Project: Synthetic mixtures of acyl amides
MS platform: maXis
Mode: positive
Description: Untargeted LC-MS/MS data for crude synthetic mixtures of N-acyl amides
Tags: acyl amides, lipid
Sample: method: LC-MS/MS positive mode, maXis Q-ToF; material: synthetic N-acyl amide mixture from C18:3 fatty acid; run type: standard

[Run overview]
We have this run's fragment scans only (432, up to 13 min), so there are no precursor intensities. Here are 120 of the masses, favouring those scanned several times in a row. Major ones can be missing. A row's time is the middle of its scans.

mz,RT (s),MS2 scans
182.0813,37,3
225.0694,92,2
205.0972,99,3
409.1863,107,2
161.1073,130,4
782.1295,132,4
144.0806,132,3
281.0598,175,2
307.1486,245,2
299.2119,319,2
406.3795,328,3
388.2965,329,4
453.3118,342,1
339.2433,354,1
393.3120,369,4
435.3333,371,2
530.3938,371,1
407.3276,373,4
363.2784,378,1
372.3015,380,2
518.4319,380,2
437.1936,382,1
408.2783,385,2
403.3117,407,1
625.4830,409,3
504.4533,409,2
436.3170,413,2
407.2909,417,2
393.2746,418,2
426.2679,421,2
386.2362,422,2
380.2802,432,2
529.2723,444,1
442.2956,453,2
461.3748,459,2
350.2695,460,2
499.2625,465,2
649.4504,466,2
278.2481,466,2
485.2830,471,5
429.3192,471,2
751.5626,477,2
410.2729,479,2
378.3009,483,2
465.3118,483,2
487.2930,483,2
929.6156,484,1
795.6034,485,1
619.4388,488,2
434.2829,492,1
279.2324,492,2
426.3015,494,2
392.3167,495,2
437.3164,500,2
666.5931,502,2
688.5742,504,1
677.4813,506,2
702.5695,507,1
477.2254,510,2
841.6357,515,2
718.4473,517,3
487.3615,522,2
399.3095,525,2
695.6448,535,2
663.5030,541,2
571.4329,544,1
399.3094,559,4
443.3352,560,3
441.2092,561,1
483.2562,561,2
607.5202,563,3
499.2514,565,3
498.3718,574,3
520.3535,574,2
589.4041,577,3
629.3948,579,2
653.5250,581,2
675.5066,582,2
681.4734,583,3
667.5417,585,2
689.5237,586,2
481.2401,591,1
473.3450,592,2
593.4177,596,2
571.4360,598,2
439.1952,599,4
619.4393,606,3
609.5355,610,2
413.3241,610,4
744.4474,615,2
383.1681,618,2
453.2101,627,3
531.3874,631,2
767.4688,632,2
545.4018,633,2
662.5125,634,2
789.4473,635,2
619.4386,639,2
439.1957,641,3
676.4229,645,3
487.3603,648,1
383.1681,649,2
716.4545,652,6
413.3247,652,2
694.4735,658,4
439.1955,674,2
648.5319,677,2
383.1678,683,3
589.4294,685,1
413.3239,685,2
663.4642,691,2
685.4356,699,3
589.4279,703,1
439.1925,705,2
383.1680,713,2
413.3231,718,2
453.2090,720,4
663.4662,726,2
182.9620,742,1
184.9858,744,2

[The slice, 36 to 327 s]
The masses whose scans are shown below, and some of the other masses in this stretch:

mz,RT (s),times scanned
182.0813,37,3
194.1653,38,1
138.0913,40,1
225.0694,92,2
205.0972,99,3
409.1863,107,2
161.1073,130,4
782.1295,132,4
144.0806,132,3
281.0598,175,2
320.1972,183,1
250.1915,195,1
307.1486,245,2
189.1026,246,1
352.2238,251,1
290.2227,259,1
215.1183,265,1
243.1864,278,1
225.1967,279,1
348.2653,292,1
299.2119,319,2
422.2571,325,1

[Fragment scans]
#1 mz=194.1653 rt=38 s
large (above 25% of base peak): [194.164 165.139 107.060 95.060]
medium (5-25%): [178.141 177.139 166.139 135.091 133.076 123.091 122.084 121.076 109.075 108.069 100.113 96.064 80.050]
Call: C11H20N3+; most likely C11H19N3 as [M+H]+. No structure assigned. Likely class: Imidazopiperidines.
Ranked candidates for C11H19N3 [M+H]+:
CC(C)CCC1NCCc2[nH]cnc21, p=0.19
CC(C)C(C)C1NCCc2[nH]cnc21, p=0.12
4-pentyl-4,5,6,7-tetrahydro-1H-imidazo[4,5-c]pyridine, CCCCCC1NCCc2[nH]cnc21, p=0.09
4-pentan-2-yl-4,5,6,7-tetrahydro-1H-imidazo[4,5-c]pyridine, CCCC(C)C1NCCc2[nH]cnc21, p=0.09
not listed, p=0.51
Peak assignments:
80.050 C5H6N+ (loss of C6H14N2)
95.060 C5H7N2+ (loss of C6H13N)
100.113 C6H14N+ (loss of C5H6N2)
107.060 C6H7N2+ (loss of C5H13N)
109.075 C6H9N2+ (loss of C5H11N)
121.076 C7H9N2+ (loss of C4H11N)
122.084 C7H10N2+•
123.091 C7H11N2+ (loss of C4H9N)
135.091 C8H11N2+ (loss of C3H9N)
165.139 C10H17N2+ (loss of CH3N)
177.139 C11H17N2+ (loss of NH3)
194.164 precursor

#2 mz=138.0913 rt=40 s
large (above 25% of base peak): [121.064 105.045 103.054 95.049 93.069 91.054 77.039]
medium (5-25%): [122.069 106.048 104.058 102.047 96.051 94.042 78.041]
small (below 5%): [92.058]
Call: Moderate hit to Tyramine, NCCc1ccc(O)cc1; C8H11NO as [M+H]+. The formula is firmer than the structure. The isomer m-Tyramine (NCCc1cccc(O)c1) fits about as well.
Peak assignments:
77.039 C6H5+ (loss of C2H7NO)
91.054 C7H7+ (loss of CH5NO)
93.069 C7H9+ (loss of CH3NO)
95.049 C6H7O+ (loss of C2H5N)
103.054 C8H7+ (loss of H2O + NH3)
121.064 C8H9O+ (loss of NH3)

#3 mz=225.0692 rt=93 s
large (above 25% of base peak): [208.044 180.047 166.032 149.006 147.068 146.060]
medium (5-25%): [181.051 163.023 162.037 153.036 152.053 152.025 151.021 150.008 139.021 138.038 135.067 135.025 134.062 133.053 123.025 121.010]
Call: C10H13N2O2S+; most likely C10H12N2O2S as [M+H]+. No structure assigned.
Ranked candidates for C10H12N2O2S [M+H]+:
NCCc1cc(O)c2c(c1)SCC(=O)N2 (in silico), p=0.06
NCCc1cc(O)c2c(c1)SC(=O)CN2 (in silico), p=0.04
NCCc1ccc(O)c2c1SC(C=O)N2, p=0.03
NCCc1ccc(O)c2c1SCC(=O)N2 (in silico), p=0.03
not listed, p=0.84
Peak assignments:
121.010 C7H5S+ (loss of C3H8N2O2)
133.053 C8H7NO+•
135.067 C8H9NO+•
139.021 C7H7OS+ (loss of C3H6N2O)
146.060 C9H8NO+ (loss of CH5NOS)
147.068 C9H9NO+•
149.006 C8H5OS+ (loss of C2H8N2O)
151.021 C8H7OS+ (loss of C2H6N2O)
152.053 C8H10NS+ (loss of C2H3NO2)
153.036 C8H9OS+ (loss of C2H4N2O)
162.037 C9H8NS+ (loss of CH5NO2)
166.032 C8H8NOS+ (loss of C2H5NO)
180.047 C9H10NOS+ (loss of CH3NO)

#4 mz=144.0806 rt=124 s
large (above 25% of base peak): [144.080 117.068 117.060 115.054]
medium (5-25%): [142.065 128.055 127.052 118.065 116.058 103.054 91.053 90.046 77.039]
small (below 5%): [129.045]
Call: Composition C10H10N+; not identified further. A better scan would help confirm this.

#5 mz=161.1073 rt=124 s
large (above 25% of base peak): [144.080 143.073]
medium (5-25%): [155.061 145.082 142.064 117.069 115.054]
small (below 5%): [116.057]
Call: [M+H]+ of C10H12N2, probably Tryptamine, NCCc1c[nH]c2ccccc12.
Ranked candidates for C10H12N2 [M+H]+:
Tryptamine, NCCc1c[nH]c2ccccc12, p=0.83
not listed, p=0.17
Peak assignments:
115.054 C9H7+ (loss of CH6N2)
117.069 C9H9+ (loss of CH4N2)
143.073 C10H9N+•
144.080 C10H10N+ (loss of NH3)

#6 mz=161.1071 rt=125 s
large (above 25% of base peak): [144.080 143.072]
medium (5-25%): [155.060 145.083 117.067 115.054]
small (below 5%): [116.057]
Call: [M+H]+ of C10H12N2, probably Tryptamine, NCCc1c[nH]c2ccccc12.
Ranked candidates for C10H12N2 [M+H]+:
Tryptamine, NCCc1c[nH]c2ccccc12, p=0.83
not listed, p=0.17
Peak assignments:
115.054 C9H7+ (loss of CH6N2)
143.072 C10H9N+•
144.080 C10H10N+ (loss of NH3)

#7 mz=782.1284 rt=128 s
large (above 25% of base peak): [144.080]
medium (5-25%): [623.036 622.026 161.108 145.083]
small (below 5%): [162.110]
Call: Small ions: 161.108 C10H13N2+, 144.080 C10H10N+. No formula scored well. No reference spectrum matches.

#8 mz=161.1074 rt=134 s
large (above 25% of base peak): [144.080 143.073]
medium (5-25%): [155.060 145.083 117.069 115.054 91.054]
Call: [M+H]+ of C10H12N2, probably Tryptamine, NCCc1c[nH]c2ccccc12.
Ranked candidates for C10H12N2 [M+H]+:
Tryptamine, NCCc1c[nH]c2ccccc12, p=0.83
not listed, p=0.17
Peak assignments:
91.054 C7H7+ (loss of C3H6N2)
115.054 C9H7+ (loss of CH6N2)
143.073 C10H9N+•
144.080 C10H10N+ (loss of NH3)

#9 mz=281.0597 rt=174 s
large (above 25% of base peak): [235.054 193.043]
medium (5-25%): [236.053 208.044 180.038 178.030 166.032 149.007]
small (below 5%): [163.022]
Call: C12H13N2O4S+; most likely C12H12N2O4S as [M+H]+. No structure assigned.

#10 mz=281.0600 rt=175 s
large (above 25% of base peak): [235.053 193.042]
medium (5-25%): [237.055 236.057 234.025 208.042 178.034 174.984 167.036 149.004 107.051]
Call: C12H13N2O4S+; most likely C12H12N2O4S as [M+H]+. No structure assigned.
Peak assignments:
193.042 C9H9N2OS+ (loss of C3H4O3)
208.042 C10H10NO2S+ (loss of C2H3NO2)
235.053 C11H11N2O2S+ (loss of CH2O2)

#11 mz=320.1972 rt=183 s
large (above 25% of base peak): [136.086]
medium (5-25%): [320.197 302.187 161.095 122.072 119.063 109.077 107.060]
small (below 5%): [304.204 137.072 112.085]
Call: Best ion formula, uncertain: C17H26N3O3+.
Peak assignments:
107.060 C6H7N2+
122.072 C6H8N3+ (loss of C11H18O3)
136.086 C7H10N3+ (loss of C10H16O3)
161.095 C11H13O+ (loss of C6H13N3O2)
302.187 C17H24N3O2+ (loss of H2O)
320.197 precursor

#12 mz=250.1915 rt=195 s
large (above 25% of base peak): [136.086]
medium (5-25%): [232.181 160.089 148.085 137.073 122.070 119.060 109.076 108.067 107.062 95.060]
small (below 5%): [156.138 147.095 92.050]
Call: Small ions: 119.060 C7H7N2+, 109.076 C6H9N2+, 95.060 C5H7N2+. No formula scored well. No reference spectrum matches.

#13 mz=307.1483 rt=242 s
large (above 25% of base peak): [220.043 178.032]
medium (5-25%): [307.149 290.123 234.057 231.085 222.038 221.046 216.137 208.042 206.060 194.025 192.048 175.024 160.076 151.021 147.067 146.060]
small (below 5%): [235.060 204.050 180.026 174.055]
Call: Candidate ion formulas, none certain: C16H23N2O2S+, score 0.50. If right, neutral C16H22N2O2S, [M+H]+. If C16H23N2O2S+: fragment formulas: 220.043 C11H10NO2S+, 208.042 C10H10NO2S+, 192.048 C10H10NOS+, 178.032 C9H8NOS+, 174.055 C10H8NO2+, 160.076 C10H10NO+, 151.021 C8H7OS+, 146.060 C9H8NO+. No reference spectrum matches.

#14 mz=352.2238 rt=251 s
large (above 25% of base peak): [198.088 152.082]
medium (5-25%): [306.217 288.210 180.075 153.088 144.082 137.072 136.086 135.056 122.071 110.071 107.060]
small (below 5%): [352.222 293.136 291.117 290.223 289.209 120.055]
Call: Best ion formula, uncertain: C18H30N3O4+.
Peak assignments:
107.060 C6H7N2+
110.071 C5H8N3+
120.055 C6H6N3+
122.071 C6H8N3+
136.086 C7H10N3+
152.082 C7H10N3O+
198.088 C10H14O4+•
290.223 C17H28N3O+ (loss of CH2O3)
306.217 C17H28N3O2+ (loss of CH2O2)
352.222 precursor

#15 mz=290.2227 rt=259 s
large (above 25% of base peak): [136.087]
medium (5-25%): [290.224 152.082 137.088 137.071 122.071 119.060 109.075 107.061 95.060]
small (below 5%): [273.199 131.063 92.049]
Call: Best ion formula, uncertain: C17H28N3O+.
Peak assignments:
92.049 C6H6N+ (loss of C11H22N2O)
95.060 C5H7N2+ (loss of C12H21NO)
107.061 C6H7N2+ (loss of C11H21NO)
109.075 C6H9N2+ (loss of C11H19NO)
119.060 C7H7N2+ (loss of C10H21NO)
122.071 C6H8N3+ (loss of C11H20O)
136.087 C7H10N3+ (loss of C10H18O)
137.071 C7H9N2O+ (loss of C10H19N)
152.082 C7H10N3O+ (loss of C10H18)
290.224 precursor

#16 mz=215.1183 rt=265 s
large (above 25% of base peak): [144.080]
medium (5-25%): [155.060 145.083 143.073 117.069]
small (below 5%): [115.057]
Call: C13H15N2O+; most likely C13H14N2O as [M+H]+. No structure assigned.
Ranked candidates for C13H14N2O [M+H]+:
C3 1 N-Acyl Tryptamine, C=CC(=O)NCCc1c[nH]c2ccccc12, p=0.13
not listed, p=0.87
Peak assignments:
117.069 C9H9+ (loss of C4H6N2O)
143.073 C10H9N+•
144.080 C10H10N+ (loss of C3H5NO)
155.060 C10H7N2+ (loss of C3H8O)

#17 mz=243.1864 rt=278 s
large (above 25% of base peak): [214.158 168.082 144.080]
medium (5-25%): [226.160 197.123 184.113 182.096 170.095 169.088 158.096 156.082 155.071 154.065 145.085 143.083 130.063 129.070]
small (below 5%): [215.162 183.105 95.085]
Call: Precursor loses NH3 to 226.160, C3H9N to 184.113. Small ions: 158.096 C11H12N+, 144.080 C10H10N+. No formula scored well. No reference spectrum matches.

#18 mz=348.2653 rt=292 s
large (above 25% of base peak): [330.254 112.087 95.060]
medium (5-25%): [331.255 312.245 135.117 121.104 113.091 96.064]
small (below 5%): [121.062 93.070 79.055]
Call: C20H34N3O2+; most likely C20H33N3O2 as [M+H]+. No structure assigned.
Peak assignments:
79.055 C6H7+
93.070 C7H9+
95.060 C5H7N2+
112.087 C5H10N3+
135.117 C10H15+
330.254 C20H32N3O+ (loss of H2O)

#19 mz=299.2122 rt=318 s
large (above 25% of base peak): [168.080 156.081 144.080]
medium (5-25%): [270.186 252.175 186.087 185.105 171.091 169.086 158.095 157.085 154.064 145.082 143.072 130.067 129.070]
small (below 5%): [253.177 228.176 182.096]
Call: C19H27N2O+; most likely C19H26N2O as [M+H]+. No structure assigned.
Peak assignments:
129.070 C10H9+ (loss of C9H18N2O)
144.080 C10H10N+ (loss of C9H17NO)
156.081 C11H10N+ (loss of C8H17NO)
168.080 C12H10N+ (loss of C7H17NO)
171.091 C11H11N2+ (loss of C8H16O)
182.096 C13H12N+ (loss of C6H15NO)
252.175 C18H22N+ (loss of CH5NO)

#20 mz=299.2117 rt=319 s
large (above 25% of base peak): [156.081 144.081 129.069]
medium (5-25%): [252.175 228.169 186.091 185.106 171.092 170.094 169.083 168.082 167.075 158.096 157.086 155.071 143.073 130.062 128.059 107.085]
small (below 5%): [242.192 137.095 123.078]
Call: C19H27N2O+; most likely C19H26N2O as [M+H]+. No structure assigned.
Peak assignments:
107.085 C8H11+ (loss of C11H16N2O)
129.069 C10H9+ (loss of C9H18N2O)
144.081 C10H10N+ (loss of C9H17NO)
156.081 C11H10N+ (loss of C8H17NO)
158.096 C11H12N+ (loss of C8H15NO)
171.092 C11H11N2+ (loss of C8H16O)
186.091 C12H12NO+ (loss of C7H15N)

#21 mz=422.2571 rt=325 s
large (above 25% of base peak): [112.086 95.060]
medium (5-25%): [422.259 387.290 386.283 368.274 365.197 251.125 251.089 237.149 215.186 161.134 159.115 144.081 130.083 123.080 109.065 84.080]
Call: Small ions: 112.086 C5H10N3+, 109.065 C7H9O+, 95.060 C5H7N2+. No formula scored well. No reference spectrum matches.

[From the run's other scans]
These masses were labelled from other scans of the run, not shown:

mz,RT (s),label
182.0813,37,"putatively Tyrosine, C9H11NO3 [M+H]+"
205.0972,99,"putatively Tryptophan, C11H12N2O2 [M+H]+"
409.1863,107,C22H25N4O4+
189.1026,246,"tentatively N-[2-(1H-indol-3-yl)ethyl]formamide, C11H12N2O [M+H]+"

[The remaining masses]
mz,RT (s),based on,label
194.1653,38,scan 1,probably C11H19N3 [M+H]+
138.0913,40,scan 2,"tentatively Tyramine or an isomer, C8H11NO [M+H]+"
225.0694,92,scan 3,probably C10H12N2O2S [M+H]+
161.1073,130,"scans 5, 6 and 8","likely Tryptamine, C10H12N2 [M+H]+"
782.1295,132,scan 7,unknown
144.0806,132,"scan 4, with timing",probably [M+H-NH3]+ of the molecule that gives 161.1073 (likely Tryptamine)
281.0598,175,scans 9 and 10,probably C12H12N2O4S [M+H]+
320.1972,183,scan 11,tentatively C17H26N3O3+
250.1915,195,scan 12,unknown
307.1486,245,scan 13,unknown
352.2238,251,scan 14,tentatively C18H30N3O4+
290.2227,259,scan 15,tentatively C17H28N3O+
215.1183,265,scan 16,probably C13H14N2O [M+H]+
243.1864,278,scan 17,unknown
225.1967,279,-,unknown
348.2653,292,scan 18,probably C20H33N3O2 [M+H]+
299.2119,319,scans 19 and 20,probably C19H26N2O [M+H]+
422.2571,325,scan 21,unknown

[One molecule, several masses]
- At 130 s, 2 masses probably come from one molecule, likely Tryptamine (C10H12N2): 161.1073 [M+H]+ and 144.0806 [M+H-NH3]+.